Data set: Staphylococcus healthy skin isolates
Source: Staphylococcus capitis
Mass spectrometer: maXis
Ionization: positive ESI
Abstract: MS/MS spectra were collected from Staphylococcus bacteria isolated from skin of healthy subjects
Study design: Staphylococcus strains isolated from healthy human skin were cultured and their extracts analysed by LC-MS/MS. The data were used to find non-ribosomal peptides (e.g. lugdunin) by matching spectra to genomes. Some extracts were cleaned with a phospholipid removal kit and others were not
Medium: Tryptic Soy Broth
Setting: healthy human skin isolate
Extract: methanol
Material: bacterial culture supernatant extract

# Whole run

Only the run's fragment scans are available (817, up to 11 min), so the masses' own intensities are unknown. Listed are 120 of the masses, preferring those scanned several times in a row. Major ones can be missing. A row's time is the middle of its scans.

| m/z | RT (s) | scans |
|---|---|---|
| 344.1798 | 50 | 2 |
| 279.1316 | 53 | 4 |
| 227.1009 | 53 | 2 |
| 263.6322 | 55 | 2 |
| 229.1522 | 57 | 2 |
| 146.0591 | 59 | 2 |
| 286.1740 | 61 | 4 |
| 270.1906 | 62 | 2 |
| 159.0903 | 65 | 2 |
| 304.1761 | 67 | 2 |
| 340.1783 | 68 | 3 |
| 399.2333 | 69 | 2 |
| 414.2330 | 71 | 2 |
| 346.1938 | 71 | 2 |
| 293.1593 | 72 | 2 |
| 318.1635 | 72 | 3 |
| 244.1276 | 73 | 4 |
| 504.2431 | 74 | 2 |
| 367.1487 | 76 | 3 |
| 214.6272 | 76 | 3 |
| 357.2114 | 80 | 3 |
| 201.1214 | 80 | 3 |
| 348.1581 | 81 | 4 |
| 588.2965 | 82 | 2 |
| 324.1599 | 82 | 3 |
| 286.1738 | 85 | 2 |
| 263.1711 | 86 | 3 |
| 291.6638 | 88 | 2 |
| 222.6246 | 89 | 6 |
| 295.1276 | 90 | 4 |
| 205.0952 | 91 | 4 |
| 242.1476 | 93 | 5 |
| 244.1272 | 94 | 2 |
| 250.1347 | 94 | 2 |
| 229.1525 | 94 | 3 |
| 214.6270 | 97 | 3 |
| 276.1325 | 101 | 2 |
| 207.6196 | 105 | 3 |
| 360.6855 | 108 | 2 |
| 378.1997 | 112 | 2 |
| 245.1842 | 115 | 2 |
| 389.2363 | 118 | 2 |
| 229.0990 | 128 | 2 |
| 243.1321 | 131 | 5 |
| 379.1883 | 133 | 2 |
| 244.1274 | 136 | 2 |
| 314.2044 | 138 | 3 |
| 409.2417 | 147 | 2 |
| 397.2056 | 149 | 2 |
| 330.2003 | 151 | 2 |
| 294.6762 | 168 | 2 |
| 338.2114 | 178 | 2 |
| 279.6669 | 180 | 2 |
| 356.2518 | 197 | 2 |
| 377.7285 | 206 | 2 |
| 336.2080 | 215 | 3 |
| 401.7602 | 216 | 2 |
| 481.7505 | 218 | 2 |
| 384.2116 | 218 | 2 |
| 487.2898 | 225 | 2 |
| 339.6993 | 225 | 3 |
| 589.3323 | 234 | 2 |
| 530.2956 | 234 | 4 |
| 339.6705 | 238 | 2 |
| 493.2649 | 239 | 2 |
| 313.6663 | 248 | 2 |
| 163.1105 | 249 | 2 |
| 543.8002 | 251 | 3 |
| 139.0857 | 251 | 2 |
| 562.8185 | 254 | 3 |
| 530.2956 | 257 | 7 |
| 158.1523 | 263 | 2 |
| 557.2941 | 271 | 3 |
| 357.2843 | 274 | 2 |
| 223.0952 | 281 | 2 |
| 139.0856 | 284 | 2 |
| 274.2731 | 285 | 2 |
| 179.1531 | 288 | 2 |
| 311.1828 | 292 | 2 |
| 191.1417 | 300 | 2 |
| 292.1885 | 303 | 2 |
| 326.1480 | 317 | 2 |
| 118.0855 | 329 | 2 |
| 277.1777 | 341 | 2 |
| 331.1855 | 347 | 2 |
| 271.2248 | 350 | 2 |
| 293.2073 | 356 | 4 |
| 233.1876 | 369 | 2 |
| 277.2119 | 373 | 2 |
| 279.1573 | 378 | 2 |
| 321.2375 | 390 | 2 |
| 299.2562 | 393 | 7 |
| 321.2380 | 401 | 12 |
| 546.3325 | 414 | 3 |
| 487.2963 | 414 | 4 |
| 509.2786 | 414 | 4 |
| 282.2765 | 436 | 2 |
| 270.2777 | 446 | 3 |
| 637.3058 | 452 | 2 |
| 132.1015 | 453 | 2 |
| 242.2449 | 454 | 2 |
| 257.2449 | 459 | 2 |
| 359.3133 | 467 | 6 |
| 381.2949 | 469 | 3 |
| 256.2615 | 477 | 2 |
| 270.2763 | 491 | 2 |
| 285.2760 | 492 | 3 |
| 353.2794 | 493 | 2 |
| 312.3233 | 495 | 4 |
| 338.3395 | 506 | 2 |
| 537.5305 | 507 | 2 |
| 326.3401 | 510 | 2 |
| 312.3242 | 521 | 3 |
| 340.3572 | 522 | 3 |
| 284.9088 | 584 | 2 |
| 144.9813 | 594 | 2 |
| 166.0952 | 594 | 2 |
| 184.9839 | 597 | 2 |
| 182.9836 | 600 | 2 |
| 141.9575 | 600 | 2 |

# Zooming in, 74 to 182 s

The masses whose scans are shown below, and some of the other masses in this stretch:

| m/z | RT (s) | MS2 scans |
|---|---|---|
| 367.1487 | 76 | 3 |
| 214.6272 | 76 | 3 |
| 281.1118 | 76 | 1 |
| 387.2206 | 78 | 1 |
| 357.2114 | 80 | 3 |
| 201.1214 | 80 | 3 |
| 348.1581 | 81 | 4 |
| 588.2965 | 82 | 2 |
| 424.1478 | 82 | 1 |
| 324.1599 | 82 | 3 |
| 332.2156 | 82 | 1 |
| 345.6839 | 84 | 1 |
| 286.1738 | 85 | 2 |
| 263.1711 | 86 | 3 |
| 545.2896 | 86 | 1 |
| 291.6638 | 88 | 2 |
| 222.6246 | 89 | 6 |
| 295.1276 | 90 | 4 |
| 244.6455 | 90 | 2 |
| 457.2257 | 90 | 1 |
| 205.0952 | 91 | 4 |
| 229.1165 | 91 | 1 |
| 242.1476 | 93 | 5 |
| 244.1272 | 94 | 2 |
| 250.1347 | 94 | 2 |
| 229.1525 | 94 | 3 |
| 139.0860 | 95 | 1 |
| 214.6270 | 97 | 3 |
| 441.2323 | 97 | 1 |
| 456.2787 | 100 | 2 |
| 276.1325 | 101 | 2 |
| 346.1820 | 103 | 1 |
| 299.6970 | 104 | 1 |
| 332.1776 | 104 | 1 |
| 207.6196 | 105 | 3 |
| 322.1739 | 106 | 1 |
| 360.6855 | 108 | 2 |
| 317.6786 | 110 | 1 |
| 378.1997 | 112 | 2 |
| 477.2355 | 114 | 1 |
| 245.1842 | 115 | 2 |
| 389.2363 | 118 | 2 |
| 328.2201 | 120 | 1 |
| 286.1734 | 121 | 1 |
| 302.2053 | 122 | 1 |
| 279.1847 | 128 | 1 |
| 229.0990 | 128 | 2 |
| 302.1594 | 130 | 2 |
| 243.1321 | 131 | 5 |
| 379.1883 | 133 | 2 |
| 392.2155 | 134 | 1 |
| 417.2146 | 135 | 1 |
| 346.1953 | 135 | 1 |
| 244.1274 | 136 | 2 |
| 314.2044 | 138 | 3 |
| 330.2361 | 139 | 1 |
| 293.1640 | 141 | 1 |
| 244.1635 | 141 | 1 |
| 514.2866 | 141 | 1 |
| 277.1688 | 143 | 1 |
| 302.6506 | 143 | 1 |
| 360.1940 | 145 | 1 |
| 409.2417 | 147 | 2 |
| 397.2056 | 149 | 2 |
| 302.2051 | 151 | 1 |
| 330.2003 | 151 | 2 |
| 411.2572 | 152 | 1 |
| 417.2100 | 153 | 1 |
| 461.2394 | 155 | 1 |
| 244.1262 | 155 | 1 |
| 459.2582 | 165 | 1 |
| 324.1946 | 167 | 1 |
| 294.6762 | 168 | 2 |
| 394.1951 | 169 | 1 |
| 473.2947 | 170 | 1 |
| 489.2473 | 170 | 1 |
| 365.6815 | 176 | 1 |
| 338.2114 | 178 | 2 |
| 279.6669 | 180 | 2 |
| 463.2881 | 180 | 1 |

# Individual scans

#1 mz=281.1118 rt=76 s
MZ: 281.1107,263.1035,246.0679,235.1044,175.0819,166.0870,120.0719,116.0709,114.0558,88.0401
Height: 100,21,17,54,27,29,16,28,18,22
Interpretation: The ion is C13H17N2O5+. A better scan would help confirm this.

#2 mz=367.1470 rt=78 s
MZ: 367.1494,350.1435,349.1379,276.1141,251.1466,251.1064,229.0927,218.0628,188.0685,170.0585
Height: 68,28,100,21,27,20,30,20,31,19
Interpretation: Ion C17H23N2O7+, likely [M+H]+ of C17H22N2O7; structure open. A better scan would help confirm this. (p = 0.90).
Peak assignments: 367.1494 C17H23N2O7+ precursor; 349.1379 C17H21N2O6+ loss of H2O; 188.0685 C11H10NO2+; 170.0585 C11H8NO+

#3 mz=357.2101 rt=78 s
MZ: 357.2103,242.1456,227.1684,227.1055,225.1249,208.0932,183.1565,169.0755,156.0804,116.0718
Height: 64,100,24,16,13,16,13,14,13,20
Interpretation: By mass alone: 116.0718 C5H10NO2+. No confident formula. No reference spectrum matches.

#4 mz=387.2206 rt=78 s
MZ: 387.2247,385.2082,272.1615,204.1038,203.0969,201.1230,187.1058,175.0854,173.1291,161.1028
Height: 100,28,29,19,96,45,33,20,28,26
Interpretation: Best ion formula, uncertain: C17H31N4O6+. A better scan would help confirm this. (p = 0.59).
Peak assignments: 387.2247 C17H31N4O6+ precursor; 272.1615 C12H22N3O4+; 204.1038 C12H14NO2+; 201.1230 C9H17N2O3+; 187.1058 C8H15N2O3+; 175.0854 C10H11N2O+; 173.1291 C8H17N2O2+; 161.1028 C5H13N4O2+

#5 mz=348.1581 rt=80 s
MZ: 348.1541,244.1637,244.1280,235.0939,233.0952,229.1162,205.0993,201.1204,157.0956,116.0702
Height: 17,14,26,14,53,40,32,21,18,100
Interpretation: Ion C14H26N3O5S+, likely [M+H]+ of C14H25N3O5S; structure open. (p = 0.94). Class: Carboxylic acids and derivatives.
Ranked candidates for C14H25N3O5S [M+H]+: Thr-Met-Pro, CSCCC(NC(=O)C(N)C(C)O)C(=O)N1CCCC1C(=O)O: 43%; not listed: 57%
Peak assignments: 244.1637 C11H22N3O3+; 244.1280 C10H18N3O4+; 235.0939 C13H15O4+; 233.0952 C9H17N2O3S+; 229.1162 C10H17N2O4+; 205.0993 C8H17N2O2S+; 157.0956 C7H13N2O2+; 116.0702 C5H10NO2+

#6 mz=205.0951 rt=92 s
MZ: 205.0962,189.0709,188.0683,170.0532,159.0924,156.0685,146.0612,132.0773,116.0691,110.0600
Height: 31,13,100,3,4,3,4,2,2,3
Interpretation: Tentative: Tryptophan (C11H12N2O2, [M+H]+), NC(Cc1c[nH]c2ccccc12)C(=O)O, or a close isomer. Compound class: Indoles and derivatives.
Peak assignments: 205.0962 C11H13N2O2+ precursor; 188.0683 C11H10NO2+ loss of NH3; 159.0924 C10H11N2+ loss of CH2O2; 146.0612 C9H8NO+ loss of C2H5NO

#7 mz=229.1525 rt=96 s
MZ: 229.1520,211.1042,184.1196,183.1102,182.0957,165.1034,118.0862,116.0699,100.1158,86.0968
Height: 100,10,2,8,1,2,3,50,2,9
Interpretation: Ion C11H21N2O3+, likely [M+H]+ of C11H20N2O3; structure open. (p = 0.92). Class: Carboxylic acids and derivatives.
Ranked candidates for C11H20N2O3 [M+H]+: H-Ile-Pro-OH, CCC(C)C(N)C(=O)N1CCCC1C(=O)O: 19%; Leucylproline, CC(C)CC(N)C(=O)N1CCCC1C(=O)O: 10%; not listed: 71%
Peak assignments: 229.1520 C11H21N2O3+ precursor; 118.0862 C5H12NO2+; 116.0699 C5H10NO2+; 86.0968 C5H12N+

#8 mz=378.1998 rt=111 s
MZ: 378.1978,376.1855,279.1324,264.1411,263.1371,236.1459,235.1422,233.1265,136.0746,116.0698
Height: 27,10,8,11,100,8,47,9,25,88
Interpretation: Ion C19H28N3O5+, likely [M+H]+ of C19H27N3O5; structure open. (p = 0.95). Class: Carboxylic acids and derivatives.
Ranked candidates for C19H27N3O5 [M+H]+: Val-Tyr-Pro, CC(C)C(N)C(=O)NC(Cc1ccc(O)cc1)C(=O)N1CCCC1C(=O)O: 13%; Tyr-Val-Pro, CC(C)C(NC(=O)C(N)Cc1ccc(O)cc1)C(=O)N1CCCC1C(=O)O: 4%; not listed: 83%
Peak assignments: 378.1978 C19H28N3O5+ precursor; 279.1324 C14H19N2O4+ loss of C5H9NO; 263.1371 C14H19N2O3+; 235.1422 C13H19N2O2+; 233.1265 C13H17N2O2+; 136.0746 C8H10NO+; 116.0698 C5H10NO2+

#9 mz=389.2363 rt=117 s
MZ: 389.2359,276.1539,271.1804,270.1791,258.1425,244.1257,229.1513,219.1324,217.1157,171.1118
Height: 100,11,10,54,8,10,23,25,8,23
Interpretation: Ion C17H33N4O6+, likely [M+H]+ of C17H32N4O6; structure open. (p = 0.98).
Ranked candidates for C17H32N4O6 [M+H]+: CC(N)C(=O)NC(C(=O)NC(C(=O)NC(C(=O)O)C(C)O)C(C)C)C(C)C: 6%; CC(C)CC(N)C(=O)NCC(=O)NC(C(=O)NC(C(=O)O)C(C)O)C(C)C (in silico): 4%; not listed: 90%
Peak assignments: 389.2359 C17H33N4O6+ precursor; 276.1539 C11H22N3O5+; 270.1791 C13H24N3O3+; 258.1425 C11H20N3O4+; 219.1324 C9H19N2O4+; 217.1157 C9H17N2O4+; 171.1118 C8H15N2O2+

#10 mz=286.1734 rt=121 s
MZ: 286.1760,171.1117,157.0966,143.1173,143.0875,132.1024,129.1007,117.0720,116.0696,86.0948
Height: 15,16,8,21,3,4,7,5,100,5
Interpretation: Ion C13H24N3O4+, likely [M+H]+ of C13H23N3O4; structure open. (p = 0.95). Class: Carboxylic acids and derivatives.
Ranked candidates for C13H23N3O4 [M+H]+: Gly-Leu-Pro, CC(C)CC(NC(=O)CN)C(=O)N1CCCC1C(=O)O: 26%; Gly-Ile-Pro, CCC(C)C(NC(=O)CN)C(=O)N1CCCC1C(=O)O: 11%; CC(C)CC(N)C(=O)NCC(=O)N1CCCC1C(=O)O: 5%; not listed: 58%
Peak assignments: 286.1760 C13H24N3O4+ precursor; 171.1117 C8H15N2O2+; 157.0966 C7H13N2O2+; 143.1173 C7H15N2O+; 132.1024 C6H14NO2+; 129.1007 C6H13N2O+; 116.0696 C5H10NO2+; 86.0948 C5H12N+

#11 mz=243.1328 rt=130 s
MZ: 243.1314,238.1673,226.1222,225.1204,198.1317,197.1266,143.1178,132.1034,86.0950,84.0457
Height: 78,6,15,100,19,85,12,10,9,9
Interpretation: Ion C11H19N2O4+, likely [M+H]+ of C11H18N2O4; structure open. (p = 0.89). Class: Carboxylic acids and derivatives.
Ranked candidates for C11H18N2O4 [M+H]+: Pyroglutamylleucine, CC(C)CC(NC(=O)C1CCC(=O)N1)C(=O)O: 38%; PyroglutamylIsoleucine, CCC(C)C(NC(=O)C1CCC(=O)N1)C(=O)O: 3%; 2-[(5-oxopyrrolidine-2-carbonyl)amino]hexanoic acid, CCCCC(NC(=O)C1CCC(=O)N1)C(=O)O: 3%; not listed: 56%
Peak assignments: 243.1314 C11H19N2O4+ precursor; 225.1204 C11H17N2O3+ loss of H2O; 197.1266 C10H17N2O2+ loss of CH2O2; 143.1178 C7H15N2O+; 132.1034 C6H14NO2+; 86.0950 C5H12N+; 84.0457 C4H6NO+

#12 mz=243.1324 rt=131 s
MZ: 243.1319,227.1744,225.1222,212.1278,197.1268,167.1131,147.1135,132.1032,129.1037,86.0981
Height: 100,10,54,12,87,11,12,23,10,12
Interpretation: Ion C11H19N2O4+, likely [M+H]+ of C11H18N2O4; structure open. (p = 0.97). Class: Carboxylic acids and derivatives.
Ranked candidates for C11H18N2O4 [M+H]+: Pyroglutamylleucine, CC(C)CC(NC(=O)C1CCC(=O)N1)C(=O)O: 38%; PyroglutamylIsoleucine, CCC(C)C(NC(=O)C1CCC(=O)N1)C(=O)O: 16%; 2-[(5-oxopyrrolidine-2-carbonyl)amino]hexanoic acid, CCCCC(NC(=O)C1CCC(=O)N1)C(=O)O: 3%; not listed: 43%
Peak assignments: 243.1319 C11H19N2O4+ precursor; 225.1222 C11H17N2O3+ loss of H2O; 197.1268 C10H17N2O2+ loss of CH2O2; 147.1135 C6H15N2O2+ loss of C5H4O2; 132.1032 C6H14NO2+; 129.1037 C6H13N2O+; 86.0981 C5H12N+

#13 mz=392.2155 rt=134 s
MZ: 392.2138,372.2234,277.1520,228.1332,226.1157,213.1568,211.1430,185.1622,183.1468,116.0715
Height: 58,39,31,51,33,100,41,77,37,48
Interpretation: Ion C20H30N3O5+, likely [M+H]+ of C20H29N3O5; structure open. (p = 0.92).
Peak assignments: 392.2138 C20H30N3O5+ precursor; 277.1520 C15H21N2O3+; 228.1332 C10H18N3O3+; 226.1157 C10H16N3O3+; 211.1430 C11H19N2O2+; 183.1468 C10H19N2O+; 116.0715 C5H10NO2+

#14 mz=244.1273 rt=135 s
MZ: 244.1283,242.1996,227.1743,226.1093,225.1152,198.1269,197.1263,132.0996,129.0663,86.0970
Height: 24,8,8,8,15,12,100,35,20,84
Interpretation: Best ion formula, uncertain: C10H18N3O4+. A better scan would help confirm this.

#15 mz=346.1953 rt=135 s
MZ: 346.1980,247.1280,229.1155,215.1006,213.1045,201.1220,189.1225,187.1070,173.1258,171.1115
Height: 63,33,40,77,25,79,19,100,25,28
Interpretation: Best ion formula, uncertain: C15H28N3O6+. (p = 0.61).
Ranked candidates for C15H27N3O6 [M+H]+: Leu-Asp-Val, CC(C)CC(N)C(=O)NC(CC(=O)O)C(=O)NC(C(=O)O)C(C)C: 14%; Ile-Asp-Val, CCC(C)C(N)C(=O)NC(CC(=O)O)C(=O)NC(C(=O)O)C(C)C: 4%; Val-Asp-Ile, CCC(C)C(NC(=O)C(CC(=O)O)NC(=O)C(N)C(C)C)C(=O)O: 4%; Val-Asp-Leu, CC(C)CC(NC(=O)C(CC(=O)O)NC(=O)C(N)C(C)C)C(=O)O: 4%; not listed: 74%
Peak assignments: 346.1980 C15H28N3O6+ precursor; 247.1280 C10H19N2O5+ loss of C5H9NO; 229.1155 C10H17N2O4+; 215.1006 C9H15N2O4+; 213.1045 C13H13N2O+; 201.1220 C9H17N2O3+; 189.1225 C8H17N2O3+; 187.1070 C8H15N2O3+; 171.1115 C8H15N2O2+

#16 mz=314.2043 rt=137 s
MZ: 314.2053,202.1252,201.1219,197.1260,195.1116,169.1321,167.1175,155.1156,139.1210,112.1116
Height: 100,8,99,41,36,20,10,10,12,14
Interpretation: Ion C15H28N3O4+, likely [M+H]+ of C15H27N3O4; structure open. (p = 0.75).
Peak assignments: 314.2053 C15H28N3O4+ precursor; 201.1219 C9H17N2O3+; 197.1260 C10H17N2O2+; 195.1116 C10H15N2O2+; 169.1321 C9H17N2O+; 167.1175 C9H15N2O+; 139.1210 C8H15N2+; 112.1116 C7H14N+

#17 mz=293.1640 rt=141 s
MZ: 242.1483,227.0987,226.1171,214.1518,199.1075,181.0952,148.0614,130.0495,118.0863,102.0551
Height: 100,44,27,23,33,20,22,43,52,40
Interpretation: By mass alone: 118.0863 C5H12NO2+, 102.0551 C4H8NO2+. No confident formula. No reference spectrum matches.

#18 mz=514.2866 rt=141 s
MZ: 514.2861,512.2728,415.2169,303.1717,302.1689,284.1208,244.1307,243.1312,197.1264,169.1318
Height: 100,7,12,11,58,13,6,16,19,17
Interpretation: Best ion formula, uncertain: C23H40N5O8+. (p = 0.69).
Peak assignments: 514.2861 C23H40N5O8+ precursor; 415.2169 C18H31N4O7+ loss of C5H9NO

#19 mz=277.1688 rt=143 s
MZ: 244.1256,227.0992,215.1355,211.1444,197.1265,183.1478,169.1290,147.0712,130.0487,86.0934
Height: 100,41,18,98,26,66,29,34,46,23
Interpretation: No confident formula. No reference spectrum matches.

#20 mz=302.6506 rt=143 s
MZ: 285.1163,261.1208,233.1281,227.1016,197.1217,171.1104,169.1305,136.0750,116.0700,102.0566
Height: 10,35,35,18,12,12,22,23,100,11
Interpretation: By mass alone: 102.0566 C4H8NO2+. No confident formula. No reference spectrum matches.

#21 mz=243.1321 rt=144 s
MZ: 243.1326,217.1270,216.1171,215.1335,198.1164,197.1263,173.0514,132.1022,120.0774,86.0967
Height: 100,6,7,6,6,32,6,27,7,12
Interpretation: Ion C11H19N2O4+, likely [M+H]+ of C11H18N2O4; structure open. (p = 0.93). Class: Carboxylic acids and derivatives.
Ranked candidates for C11H18N2O4 [M+H]+: Pyroglutamylleucine, CC(C)CC(NC(=O)C1CCC(=O)N1)C(=O)O: 34%; PyroglutamylIsoleucine, CCC(C)C(NC(=O)C1CCC(=O)N1)C(=O)O: 4%; not listed: 62%
Peak assignments: 243.1326 C11H19N2O4+ precursor; 197.1263 C10H17N2O2+ loss of CH2O2; 132.1022 C6H14NO2+; 86.0967 C5H12N+

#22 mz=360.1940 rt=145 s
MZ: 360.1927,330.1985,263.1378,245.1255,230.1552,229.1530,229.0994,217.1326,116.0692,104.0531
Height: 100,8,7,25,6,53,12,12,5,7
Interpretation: Ion C16H30N3O4S+, likely [M+H]+ of C16H29N3O4S; structure open. (p = 0.88).
Ranked candidates for C16H29N3O4S [M+H]+: Met-Pro-Ile, CCC(C)C(NC(=O)C1CCCN1C(=O)C(N)CCSC)C(=O)O: 26%; Met-Pro-Leu, CSCCC(N)C(=O)N1CCCC1C(=O)NC(CC(C)C)C(=O)O: 21%; not listed: 53%
Peak assignments: 360.1927 C16H30N3O4S+ precursor; 263.1378 C14H19N2O3+; 245.1255 C14H17N2O2+; 229.1530 C11H21N2O3+; 229.0994 C10H17N2O2S+; 217.1326 C13H17N2O+; 116.0692 C5H10NO2+; 104.0531 C4H10NS+

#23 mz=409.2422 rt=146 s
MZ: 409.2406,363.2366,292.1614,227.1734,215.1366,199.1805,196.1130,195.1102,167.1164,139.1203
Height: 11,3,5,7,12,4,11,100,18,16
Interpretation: Ion C20H33N4O5+, likely [M+H]+ of C20H32N4O5; structure open. (p = 0.94). Class: Carboxylic acids and derivatives.
Ranked candidates for C20H32N4O5 [M+H]+: CC(C)C(NC(=O)C1CCCN1C(=O)C1CCCN1C(=O)C1CCCN1)C(=O)O (in silico): 7%; CC(C)C(NC(=O)C1CCCN1C(=O)C1CCCN1)C(=O)N1CCCC1C(=O)O (in silico): 5%; not listed: 88%
Peak assignments: 409.2406 C20H33N4O5+ precursor; 227.1734 C12H23N2O2+; 215.1366 C10H19N2O3+; 167.1164 C9H15N2O+

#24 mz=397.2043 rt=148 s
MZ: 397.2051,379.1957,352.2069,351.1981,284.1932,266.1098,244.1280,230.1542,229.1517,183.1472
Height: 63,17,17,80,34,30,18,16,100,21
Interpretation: Ion C18H29N4O6+, likely [M+H]+ of C18H28N4O6; structure open. (p = 0.84).
Ranked candidates for C18H28N4O6 [M+H]+: CCC(C)C(NC(=O)C1CCCN1C(=O)CNC(=O)C1CCC(=O)N1)C(=O)O (in silico): 6%; CC(C)CC(NC(=O)C1CCCN1C(=O)CNC(=O)C1CCC(=O)N1)C(=O)O (in silico): 4%; not listed: 90%
Peak assignments: 397.2051 C18H29N4O6+ precursor; 379.1957 C18H27N4O5+ loss of H2O; 351.1981 C17H27N4O4+ loss of CH2O2; 284.1932 C14H26N3O3+; 244.1280 C10H18N3O4+; 229.1517 C11H21N2O3+; 183.1472 C10H19N2O+

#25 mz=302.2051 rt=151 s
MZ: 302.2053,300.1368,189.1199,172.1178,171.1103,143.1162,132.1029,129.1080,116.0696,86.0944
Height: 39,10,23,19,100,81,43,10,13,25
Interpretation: Ion C14H28N3O4+, likely [M+H]+ of C14H27N3O4; structure open. A better scan would help confirm this. (p = 0.92).
Ranked candidates for C14H27N3O4 [M+H]+: Gly-Leu-Ile, CCC(C)C(NC(=O)C(CC(C)C)NC(=O)CN)C(=O)O: 6%; Gly-Leu-Leu, CC(C)CC(NC(=O)C(CC(C)C)NC(=O)CN)C(=O)O: 5%; CC(C)CC(N)C(=O)NCC(=O)NC(CC(C)C)C(=O)O: 4%; Gly-Ile-Leu, CCC(C)C(NC(=O)CN)C(=O)NC(CC(C)C)C(=O)O: 4%; Gly-Ile-Ile, CCC(C)C(NC(=O)C(NC(=O)CN)C(C)CC)C(=O)O: 4%; not listed: 77%
Peak assignments: 302.2053 C14H28N3O4+ precursor; 143.1162 C7H15N2O+; 132.1029 C6H14NO2+; 116.0696 C5H10NO2+; 86.0944 C5H12N+

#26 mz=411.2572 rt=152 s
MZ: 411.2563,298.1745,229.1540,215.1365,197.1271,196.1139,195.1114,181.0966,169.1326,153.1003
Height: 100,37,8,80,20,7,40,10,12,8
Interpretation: Ion C20H35N4O5+, likely [M+H]+ of C20H34N4O5; structure open. (p = 0.90).
Peak assignments: 411.2563 C20H35N4O5+ precursor; 298.1745 C14H24N3O4+; 229.1540 C11H21N2O3+; 215.1365 C10H19N2O3+; 197.1271 C10H17N2O2+; 195.1114 C10H15N2O2+; 181.0966 C9H13N2O2+; 169.1326 C9H17N2O+; 153.1003 C8H13N2O+

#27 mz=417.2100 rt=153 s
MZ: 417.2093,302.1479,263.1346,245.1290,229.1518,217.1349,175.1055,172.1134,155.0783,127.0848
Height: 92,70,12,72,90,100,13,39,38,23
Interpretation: Ion C21H29N4O5+, likely [M+H]+ of C21H28N4O5; structure open. (p = 0.86).
Ranked candidates for C21H28N4O5 [M+H]+: NCC(=O)N1CCCC1C(=O)NC(Cc1ccccc1)C(=O)N1CCCC1C(=O)O (in silico): 19%; not listed: 81%
Peak assignments: 417.2093 C21H29N4O5+ precursor; 302.1479 C16H20N3O3+; 263.1346 C9H19N4O5+; 245.1290 C14H17N2O2+; 229.1518 C11H21N2O3+; 217.1349 C13H17N2O+; 175.1055 C7H15N2O3+; 172.1134 C12H14N+; 127.0848 C6H11N2O+

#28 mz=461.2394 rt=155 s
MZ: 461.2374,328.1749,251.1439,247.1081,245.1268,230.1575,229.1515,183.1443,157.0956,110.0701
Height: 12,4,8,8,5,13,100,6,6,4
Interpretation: Ion C20H37N4O6S+, likely [M+H]+ of C20H36N4O6S; structure open. (p = 0.83). Class: Carboxylic acids and derivatives. A better scan would help confirm this.
Ranked candidates for C20H36N4O6S [M+H]+: CCC(C)C(NC(=O)C1CCCN1C(=O)C(CCSC)NC(=O)C(N)C(C)O)C(=O)O (in silico): 9%; CSCCC(NC(=O)C(N)C(C)O)C(=O)N1CCCC1C(=O)NC(CC(C)C)C(=O)O (in silico): 4%; not listed: 87%
Peak assignments: 461.2374 C20H37N4O6S+ precursor; 157.0956 C7H13N2O2+; 110.0701 C5H8N3+

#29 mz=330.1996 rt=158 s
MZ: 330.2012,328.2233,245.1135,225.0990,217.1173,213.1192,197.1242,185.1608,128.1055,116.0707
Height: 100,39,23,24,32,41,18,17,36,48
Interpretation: Best ion formula, uncertain: C15H28N3O5+. A better scan would help confirm this. (p = 0.75).
Peak assignments: 330.2012 C15H28N3O5+ precursor; 245.1135 C10H17N2O5+ loss of C5H11N; 217.1173 C9H17N2O4+; 128.1055 C7H14NO+; 116.0707 C5H10NO2+

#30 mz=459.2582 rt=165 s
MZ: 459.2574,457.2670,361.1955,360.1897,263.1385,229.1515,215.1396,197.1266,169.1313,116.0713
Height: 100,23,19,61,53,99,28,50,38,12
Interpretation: Ion C24H35N4O5+, likely [M+H]+ of C24H34N4O5; structure open. (p = 0.74).
Peak assignments: 459.2574 C24H35N4O5+ precursor; 360.1897 C19H26N3O4+ loss of C5H9NO; 263.1385 C14H19N2O3+; 215.1396 C10H19N2O3+; 197.1266 C10H17N2O2+; 169.1313 C9H17N2O+; 116.0713 C5H10NO2+

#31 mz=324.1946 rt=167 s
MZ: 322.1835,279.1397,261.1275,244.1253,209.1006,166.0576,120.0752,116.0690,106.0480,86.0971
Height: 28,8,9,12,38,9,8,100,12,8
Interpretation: By mass alone: 116.0690 C5H10NO2+, 106.0480 C3H8NO3+, 86.0971 C5H12N+. Candidate ion formulas, none certain: C13H30N3O4S+ 0.11. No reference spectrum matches.

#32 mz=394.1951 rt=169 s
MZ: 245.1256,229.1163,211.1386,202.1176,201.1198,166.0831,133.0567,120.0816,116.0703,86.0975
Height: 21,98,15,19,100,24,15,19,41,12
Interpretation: Ion C19H28N3O6+, likely [M+H]+ of C19H27N3O6; structure open. A better scan would help confirm this. (p = 0.74).
Ranked candidates for C19H27N3O6 [M+H]+: Asp-Leu-Phe, CC(C)CC(NC(=O)C(N)CC(=O)O)C(=O)NC(Cc1ccccc1)C(=O)O: 7%; Glu-Val-Phe, CC(C)C(NC(=O)C(N)CCC(=O)O)C(=O)NC(Cc1ccccc1)C(=O)O: 7%; Asp-Ile-Phe, CCC(C)C(NC(=O)C(N)CC(=O)O)C(=O)NC(Cc1ccccc1)C(=O)O: 5%; not listed: 81%
Peak assignments: 229.1163 C10H17N2O4+; 202.1176 C8H16N3O3+; 166.0831 C4H12N3O4+; 120.0816 C8H10N+; 116.0703 C5H10NO2+; 86.0975 C5H12N+

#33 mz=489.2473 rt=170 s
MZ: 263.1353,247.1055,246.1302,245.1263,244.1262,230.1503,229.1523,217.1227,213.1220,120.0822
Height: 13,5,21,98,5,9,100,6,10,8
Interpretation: Best ion formula, uncertain: C28H33N4O4+. (p = 0.56).
Peak assignments: 247.1055 C13H15N2O3+; 244.1262 C10H18N3O4+; 230.1503 C10H20N3O3+; 229.1523 C11H21N2O3+; 217.1227 C14H17O2+; 213.1220 C10H17N2O3+; 120.0822 C8H10N+

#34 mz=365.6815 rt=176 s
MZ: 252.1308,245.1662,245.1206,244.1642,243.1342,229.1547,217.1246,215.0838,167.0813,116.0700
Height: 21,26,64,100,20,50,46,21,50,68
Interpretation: By mass alone: 116.0700 C5H10NO2+. No confident formula. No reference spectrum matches.

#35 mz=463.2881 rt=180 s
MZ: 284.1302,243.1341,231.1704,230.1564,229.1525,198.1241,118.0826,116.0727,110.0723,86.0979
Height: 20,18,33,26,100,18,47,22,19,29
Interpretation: Best ion formula, uncertain: C22H40N4NaO5+. Another ion of the same compound would help confirm this. (p = 0.74).
Peak assignments: 86.0979 C5H12N+

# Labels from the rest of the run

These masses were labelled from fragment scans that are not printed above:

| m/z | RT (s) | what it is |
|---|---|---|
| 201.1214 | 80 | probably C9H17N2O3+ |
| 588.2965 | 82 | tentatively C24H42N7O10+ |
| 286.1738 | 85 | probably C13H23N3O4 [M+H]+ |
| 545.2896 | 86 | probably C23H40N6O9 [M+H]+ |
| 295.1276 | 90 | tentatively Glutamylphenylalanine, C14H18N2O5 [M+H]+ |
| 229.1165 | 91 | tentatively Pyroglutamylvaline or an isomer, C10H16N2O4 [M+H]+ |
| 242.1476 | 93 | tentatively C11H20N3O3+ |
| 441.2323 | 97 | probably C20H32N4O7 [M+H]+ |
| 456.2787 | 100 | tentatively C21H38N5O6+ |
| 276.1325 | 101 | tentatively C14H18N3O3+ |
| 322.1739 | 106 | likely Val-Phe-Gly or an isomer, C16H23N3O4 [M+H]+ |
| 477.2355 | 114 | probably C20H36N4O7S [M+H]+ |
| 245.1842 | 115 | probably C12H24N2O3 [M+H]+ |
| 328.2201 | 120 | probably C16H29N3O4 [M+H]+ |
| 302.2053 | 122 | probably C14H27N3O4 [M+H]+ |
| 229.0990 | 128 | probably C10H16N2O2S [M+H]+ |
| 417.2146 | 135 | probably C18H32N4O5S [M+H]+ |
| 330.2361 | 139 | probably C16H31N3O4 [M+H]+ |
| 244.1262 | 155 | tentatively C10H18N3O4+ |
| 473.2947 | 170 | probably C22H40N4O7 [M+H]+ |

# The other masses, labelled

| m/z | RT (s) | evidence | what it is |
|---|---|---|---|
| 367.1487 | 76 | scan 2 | probably C17H22N2O7 [M+H]+ |
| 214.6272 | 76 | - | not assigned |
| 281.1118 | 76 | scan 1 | probably C13H17N2O5+ |
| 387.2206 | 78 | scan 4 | tentatively C17H31N4O6+ |
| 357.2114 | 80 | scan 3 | not assigned |
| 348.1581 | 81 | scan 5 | probably C14H25N3O5S [M+H]+ |
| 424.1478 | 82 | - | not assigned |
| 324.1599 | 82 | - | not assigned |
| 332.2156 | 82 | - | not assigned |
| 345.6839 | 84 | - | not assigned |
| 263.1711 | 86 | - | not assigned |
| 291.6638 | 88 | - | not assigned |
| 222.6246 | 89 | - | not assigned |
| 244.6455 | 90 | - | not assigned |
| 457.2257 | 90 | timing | probably [2M+H]+ of the molecule that gives 229.1165 (tentatively Pyroglutamylvaline or an isomer) |
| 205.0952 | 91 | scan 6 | tentatively Tryptophan or an isomer, C11H12N2O2 [M+H]+ |
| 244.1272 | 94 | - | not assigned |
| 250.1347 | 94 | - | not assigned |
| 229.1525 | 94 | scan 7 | probably C11H20N2O3 [M+H]+ |
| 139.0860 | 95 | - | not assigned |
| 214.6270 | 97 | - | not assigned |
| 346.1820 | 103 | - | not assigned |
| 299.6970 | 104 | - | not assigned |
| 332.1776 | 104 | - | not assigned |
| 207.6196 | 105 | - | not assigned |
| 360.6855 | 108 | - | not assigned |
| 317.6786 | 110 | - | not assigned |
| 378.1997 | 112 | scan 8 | probably C19H27N3O5 [M+H]+ |
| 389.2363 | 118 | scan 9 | probably C17H32N4O6 [M+H]+ |
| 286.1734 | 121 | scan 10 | probably C13H23N3O4 [M+H]+ |
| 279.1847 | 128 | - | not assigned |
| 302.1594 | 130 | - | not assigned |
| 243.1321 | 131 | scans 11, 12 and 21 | probably C11H18N2O4 [M+H]+ |
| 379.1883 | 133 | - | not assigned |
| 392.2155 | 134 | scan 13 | probably C20H29N3O5 [M+H]+ |
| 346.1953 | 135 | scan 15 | tentatively C15H28N3O6+ |
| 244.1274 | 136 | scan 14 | tentatively C10H18N3O4+ |
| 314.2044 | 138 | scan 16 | probably C15H27N3O4 [M+H]+ |
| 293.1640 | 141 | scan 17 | not assigned |
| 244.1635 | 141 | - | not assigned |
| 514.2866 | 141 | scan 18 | tentatively C23H40N5O8+ |
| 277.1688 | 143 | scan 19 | not assigned |
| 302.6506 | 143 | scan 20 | not assigned |
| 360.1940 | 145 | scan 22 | probably C16H29N3O4S [M+H]+ |
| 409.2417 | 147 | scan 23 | probably C20H32N4O5 [M+H]+ |
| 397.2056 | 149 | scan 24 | probably C18H28N4O6 [M+H]+ |
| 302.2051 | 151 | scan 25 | probably C14H27N3O4 [M+H]+ |
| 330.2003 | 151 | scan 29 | tentatively C15H28N3O5+ |
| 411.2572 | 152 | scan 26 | probably C20H34N4O5 [M+H]+ |
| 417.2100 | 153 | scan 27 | probably C21H28N4O5 [M+H]+ |
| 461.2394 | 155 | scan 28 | probably C20H36N4O6S [M+H]+ |
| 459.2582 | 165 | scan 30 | probably C24H34N4O5 [M+H]+ |
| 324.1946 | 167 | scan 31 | not assigned |
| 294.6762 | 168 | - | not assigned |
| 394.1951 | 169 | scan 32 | probably C19H27N3O6 [M+H]+ |
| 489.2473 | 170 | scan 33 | tentatively C28H33N4O4+ |
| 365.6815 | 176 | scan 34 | not assigned |
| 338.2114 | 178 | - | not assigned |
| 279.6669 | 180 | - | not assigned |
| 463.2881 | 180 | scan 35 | tentatively C22H40N4NaO5+ |

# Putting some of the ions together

- At 91 s, 2 masses probably come from one molecule, tentatively Pyroglutamylvaline or an isomer (C10H16N2O4): 229.1165 [M+H]+ and 457.2257 [2M+H]+.